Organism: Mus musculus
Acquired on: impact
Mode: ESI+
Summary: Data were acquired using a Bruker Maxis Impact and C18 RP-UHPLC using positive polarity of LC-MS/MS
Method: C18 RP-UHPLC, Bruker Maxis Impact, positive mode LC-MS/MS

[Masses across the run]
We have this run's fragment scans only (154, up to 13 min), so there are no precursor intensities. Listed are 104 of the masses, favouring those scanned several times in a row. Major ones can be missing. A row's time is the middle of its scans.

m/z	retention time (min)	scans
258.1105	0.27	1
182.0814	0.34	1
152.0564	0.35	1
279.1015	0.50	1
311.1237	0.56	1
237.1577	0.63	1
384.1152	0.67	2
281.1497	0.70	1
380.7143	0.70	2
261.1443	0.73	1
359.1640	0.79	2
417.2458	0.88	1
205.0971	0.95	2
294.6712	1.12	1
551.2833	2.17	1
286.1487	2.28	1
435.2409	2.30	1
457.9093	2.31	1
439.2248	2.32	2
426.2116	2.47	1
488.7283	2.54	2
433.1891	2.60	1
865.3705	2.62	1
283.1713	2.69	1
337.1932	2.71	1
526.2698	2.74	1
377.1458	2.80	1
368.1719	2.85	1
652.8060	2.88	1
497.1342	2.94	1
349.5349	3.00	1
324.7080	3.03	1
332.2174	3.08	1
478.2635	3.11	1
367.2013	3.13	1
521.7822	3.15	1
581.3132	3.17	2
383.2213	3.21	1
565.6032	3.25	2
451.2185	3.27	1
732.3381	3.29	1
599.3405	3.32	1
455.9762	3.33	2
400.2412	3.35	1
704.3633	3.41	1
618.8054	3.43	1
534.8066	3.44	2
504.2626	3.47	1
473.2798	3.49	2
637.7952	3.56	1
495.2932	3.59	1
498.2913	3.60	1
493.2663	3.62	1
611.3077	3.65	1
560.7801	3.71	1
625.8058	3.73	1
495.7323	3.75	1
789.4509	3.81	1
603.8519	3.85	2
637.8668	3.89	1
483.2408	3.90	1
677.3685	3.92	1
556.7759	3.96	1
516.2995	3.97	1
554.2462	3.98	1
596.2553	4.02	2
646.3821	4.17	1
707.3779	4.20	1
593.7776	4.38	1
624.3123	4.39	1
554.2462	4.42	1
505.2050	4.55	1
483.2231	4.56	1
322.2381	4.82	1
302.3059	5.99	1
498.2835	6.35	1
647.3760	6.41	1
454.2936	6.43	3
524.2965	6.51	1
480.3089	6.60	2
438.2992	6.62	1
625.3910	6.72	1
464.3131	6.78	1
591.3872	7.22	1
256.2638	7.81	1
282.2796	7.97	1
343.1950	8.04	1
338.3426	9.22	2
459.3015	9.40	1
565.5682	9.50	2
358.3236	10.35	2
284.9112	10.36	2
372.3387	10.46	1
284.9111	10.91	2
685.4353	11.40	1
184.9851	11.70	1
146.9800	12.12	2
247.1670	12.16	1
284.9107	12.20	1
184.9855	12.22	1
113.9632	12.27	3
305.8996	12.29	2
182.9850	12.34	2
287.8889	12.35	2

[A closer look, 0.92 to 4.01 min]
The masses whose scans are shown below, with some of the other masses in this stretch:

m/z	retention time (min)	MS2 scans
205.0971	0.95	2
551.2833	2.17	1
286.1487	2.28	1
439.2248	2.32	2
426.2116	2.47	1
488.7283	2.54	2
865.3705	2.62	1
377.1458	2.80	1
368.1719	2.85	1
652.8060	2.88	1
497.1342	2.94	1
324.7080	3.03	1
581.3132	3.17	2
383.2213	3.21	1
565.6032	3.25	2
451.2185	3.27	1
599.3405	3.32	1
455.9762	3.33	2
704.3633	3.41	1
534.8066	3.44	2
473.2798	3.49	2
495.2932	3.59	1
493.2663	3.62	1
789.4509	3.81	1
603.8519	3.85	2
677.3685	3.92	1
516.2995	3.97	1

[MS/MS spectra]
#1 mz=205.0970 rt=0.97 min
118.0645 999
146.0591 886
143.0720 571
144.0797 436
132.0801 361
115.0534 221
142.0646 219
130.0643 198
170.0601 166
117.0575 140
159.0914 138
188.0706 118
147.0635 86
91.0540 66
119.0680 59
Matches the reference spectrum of Tryptophan. Formula C11H12N2O2, ion [M+H]+, structure NC(Cc1c[nH]c2ccccc12)C(=O)O. Isomers are not excluded.
Peak formulas, by exact mass:
- 188.0706 C11H10NO2+ (NH3 lost)
- 170.0601 C11H8NO+ (H2O + NH3 lost)
- 159.0914 C10H11N2+ tryptophan immonium
- 146.0591 C9H8NO+ (C2H5NO lost)
- 144.0797 C10H10N+ (CH3NO2 lost)
- 143.0720 C10H9N+•
- 142.0646 C10H8N+ (CH5NO2 lost)
- 132.0801 C9H10N+ (C2H3NO2 lost)
- 130.0643 C9H8N+ indolylmethyl (quinolinium)
- 118.0645 C8H8N+ (C3H5NO2 lost)
- 117.0575 C8H7N+•
- 115.0534 C9H7+ (C2H6N2O2 lost)
- 91.0540 C7H7+

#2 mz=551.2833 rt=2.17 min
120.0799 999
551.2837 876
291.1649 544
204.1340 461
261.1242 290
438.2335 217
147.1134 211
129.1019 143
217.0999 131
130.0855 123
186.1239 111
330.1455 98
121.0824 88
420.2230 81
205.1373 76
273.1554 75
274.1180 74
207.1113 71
Ion C25H39N6O8+, likely [M+H]+ of C25H38N6O8; structure open. Confidence 0.98.
Peak formulas, by exact mass:
- 551.2837 precursor
- 438.2335 C20H32N5O6+
- 420.2230 C20H30N5O5+
- 291.1649 C11H23N4O5+
- 274.1180 C14H16N3O3+
- 273.1554 C11H21N4O4+
- 261.1242 C14H17N2O3+
- 217.0999 C17H13+
- 204.1340 C8H18N3O3+
- 186.1239 C8H16N3O2+
- 147.1134 C6H15N2O2+
- 130.0855 C6H12NO2+
- 129.1019 C6H13N2O+
- 120.0799 C8H10N+
Structure candidates for C25H38N6O8 [M+H]+, most likely first:
- 0.23 CC(=O)NC(C)C(=O)NC(Cc1ccccc1)C(=O)NC(CO)C(=O)NCC(=O)NC(CCCCN)C(=O)O (in silico)
- 0.77 not listed

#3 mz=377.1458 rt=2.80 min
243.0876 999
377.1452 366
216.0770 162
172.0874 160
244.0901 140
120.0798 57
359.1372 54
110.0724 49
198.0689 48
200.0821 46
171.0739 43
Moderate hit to Riboflavin, Cc1cc2nc3c(=O)[nH]c(=O)nc-3n(CC(O)C(O)C(O)CO)c2cc1C; C17H20N4O6 as [M+H]+. The formula is firmer than the structure.
Peak formulas, by exact mass:
- 377.1452 precursor
- 243.0876 C12H11N4O2+
- 200.0821 C11H10N3O+
- 172.0874 C10H10N3+

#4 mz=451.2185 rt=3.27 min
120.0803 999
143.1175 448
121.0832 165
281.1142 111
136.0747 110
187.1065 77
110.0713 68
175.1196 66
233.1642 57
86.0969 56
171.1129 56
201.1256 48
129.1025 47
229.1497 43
Ion C21H31N4O7+, likely [M+H]+ of C21H30N4O7; structure open. Confidence 0.95. Class: Polypeptides.
Peak formulas, by exact mass:
- 281.1142 C13H17N2O5+
- 233.1642 C14H21N2O+
- 187.1065 C8H15N2O3+
- 171.1129 C8H15N2O2+
- 143.1175 C7H15N2O+
- 136.0747 C8H10NO+
- 129.1025 C6H13N2O+
- 120.0803 C8H10N+
- 110.0713 C5H8N3+
- 86.0969 C5H12N+

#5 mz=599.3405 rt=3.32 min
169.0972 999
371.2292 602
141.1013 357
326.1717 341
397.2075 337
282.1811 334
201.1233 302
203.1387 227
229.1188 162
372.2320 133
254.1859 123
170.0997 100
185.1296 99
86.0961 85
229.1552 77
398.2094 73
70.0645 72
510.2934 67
Ion C27H47N6O9+, likely [M+H]+ of C27H46N6O9; structure open. Confidence 0.99.
Peak formulas, by exact mass:
- 397.2075 C18H29N4O6+
- 371.2292 C17H31N4O5+
- 282.1811 C14H24N3O3+
- 254.1859 C13H24N3O2+
- 229.1552 C11H21N2O3+
- 203.1387 C9H19N2O3+
- 201.1233 C9H17N2O3+
- 169.0972 C8H13N2O2+
- 141.1013 C7H13N2O+
- 86.0961 C5H12N+
- 70.0645 C4H8N+

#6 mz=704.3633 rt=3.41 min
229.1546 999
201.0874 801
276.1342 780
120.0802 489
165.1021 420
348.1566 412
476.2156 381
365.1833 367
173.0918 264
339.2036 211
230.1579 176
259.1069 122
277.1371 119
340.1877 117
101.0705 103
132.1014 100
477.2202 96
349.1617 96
Ion C33H50N7O10+, likely [M+H]+ of C33H49N7O10; structure open. Confidence 0.97.
Peak formulas, by exact mass:
- 476.2156 C22H30N5O7+
- 276.1342 C14H18N3O3+
- 259.1069 C14H15N2O3+
- 229.1546 C11H21N2O3+
- 173.0918 C7H13N2O3+
- 165.1021 C9H13N2O+
- 132.1014 C6H14NO2+
- 120.0802 C8H10N+
- 101.0705 C4H9N2O+

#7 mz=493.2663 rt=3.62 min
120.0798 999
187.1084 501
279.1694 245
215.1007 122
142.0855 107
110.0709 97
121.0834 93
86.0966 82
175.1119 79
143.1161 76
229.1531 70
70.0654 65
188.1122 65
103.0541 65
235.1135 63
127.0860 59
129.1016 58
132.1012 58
Ion C24H37N4O7+, likely [M+H]+ of C24H36N4O7; structure open. Confidence 0.98. Class: Polypeptides.
Peak formulas, by exact mass:
- 279.1694 C15H23N2O3+
- 229.1531 C11H21N2O3+
- 187.1084 C8H15N2O3+
- 175.1119 C12H15O+
- 142.0855 C7H12NO2+
- 132.1012 C6H14NO2+
- 129.1016 C6H13N2O+
- 127.0860 C6H11N2O+
- 120.0798 C8H10N+
- 110.0709 C5H8N3+
- 103.0541 C8H7+
- 86.0966 C5H12N+
- 70.0654 C4H8N+
Structure candidates for C24H36N4O7 [M+H]+, most likely first:
- 0.07 CC(C)CC(NC(=O)C(Cc1ccccc1)NC(=O)C(NC(=O)C(N)CC(=O)O)C(C)C)C(=O)O (in silico)
- 0.03 CCC(C)C(NC(=O)C(Cc1ccccc1)NC(=O)C(NC(=O)C(N)CC(=O)O)C(C)C)C(=O)O (in silico)
- 0.90 not listed

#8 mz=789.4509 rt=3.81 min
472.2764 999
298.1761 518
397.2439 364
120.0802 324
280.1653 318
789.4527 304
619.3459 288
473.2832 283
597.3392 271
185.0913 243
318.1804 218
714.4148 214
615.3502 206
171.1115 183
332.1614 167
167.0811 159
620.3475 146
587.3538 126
Ion C38H61N8O10+, likely [M+H]+ of C38H60N8O10; structure open. Confidence 0.96.
Peak formulas, by exact mass:
- 789.4527 precursor
- 714.4148 C36H56N7O8+ (C2H5NO2 lost)
- 472.2764 C21H38N5O7+
- 318.1804 C17H24N3O3+
- 280.1653 C14H22N3O3+
- 185.0913 C8H13N2O3+
- 167.0811 C8H11N2O2+
- 120.0802 C8H10N+

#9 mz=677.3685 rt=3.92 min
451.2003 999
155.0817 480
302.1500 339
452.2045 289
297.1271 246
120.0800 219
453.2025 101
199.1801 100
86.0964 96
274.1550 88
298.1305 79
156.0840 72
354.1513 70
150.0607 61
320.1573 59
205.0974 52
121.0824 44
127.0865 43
Ion C33H53N6O7S+, likely [M+H]+ of C33H52N6O7S; structure open. Confidence 0.91.
Peak formulas, by exact mass:
- 451.2003 C21H31N4O5S+
- 354.1513 C21H24NO2S+
- 274.1550 C15H20N3O2+
- 205.0974 C11H13N2O2+
- 199.1801 C11H23N2O+
- 155.0817 C7H11N2O2+
- 127.0865 C6H11N2O+
- 120.0800 C8H10N+
- 86.0964 C5H12N+

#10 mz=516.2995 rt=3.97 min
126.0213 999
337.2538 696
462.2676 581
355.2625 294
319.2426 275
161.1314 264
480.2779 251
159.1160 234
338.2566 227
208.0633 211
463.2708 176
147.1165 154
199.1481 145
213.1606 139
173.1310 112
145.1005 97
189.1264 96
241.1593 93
Ion C26H46NO7S+, likely [M+H]+ of C26H45NO7S; structure open. Confidence 0.99.
Peak formulas, by exact mass:
- 480.2779 C26H42NO5S+ (2 H2O lost)
- 462.2676 C26H40NO4S+ (3 H2O lost)
- 355.2625 C24H35O2+
- 319.2426 C24H31+
- 241.1593 C17H21O+
- 208.0633 C7H14NO4S+
- 199.1481 C15H19+
- 189.1264 C13H17O+
- 161.1314 C12H17+
- 159.1160 C12H15+
- 147.1165 C11H15+
- 145.1005 C11H13+
- 126.0213 C2H8NO3S+

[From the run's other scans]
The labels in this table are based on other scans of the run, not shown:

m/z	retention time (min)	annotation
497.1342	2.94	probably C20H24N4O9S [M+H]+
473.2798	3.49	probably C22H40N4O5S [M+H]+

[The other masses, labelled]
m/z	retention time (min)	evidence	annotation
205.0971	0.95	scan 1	putatively Tryptophan, C11H12N2O2 [M+H]+
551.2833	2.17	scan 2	probably C25H38N6O8 [M+H]+
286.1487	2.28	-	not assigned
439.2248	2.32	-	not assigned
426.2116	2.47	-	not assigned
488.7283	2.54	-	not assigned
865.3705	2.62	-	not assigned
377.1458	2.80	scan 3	tentatively Riboflavin or an isomer, C17H20N4O6 [M+H]+
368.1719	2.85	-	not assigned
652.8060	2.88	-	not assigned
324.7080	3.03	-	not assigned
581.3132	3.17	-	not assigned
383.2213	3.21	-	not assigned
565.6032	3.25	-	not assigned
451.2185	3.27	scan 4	probably C21H30N4O7 [M+H]+
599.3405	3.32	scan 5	probably C27H46N6O9 [M+H]+
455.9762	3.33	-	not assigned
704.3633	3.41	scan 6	probably C33H49N7O10 [M+H]+
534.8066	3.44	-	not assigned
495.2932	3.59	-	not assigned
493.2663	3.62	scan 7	probably C24H36N4O7 [M+H]+
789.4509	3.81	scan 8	probably C38H60N8O10 [M+H]+
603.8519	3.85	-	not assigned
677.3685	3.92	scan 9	probably C33H52N6O7S [M+H]+
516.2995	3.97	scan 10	probably C26H45NO7S [M+H]+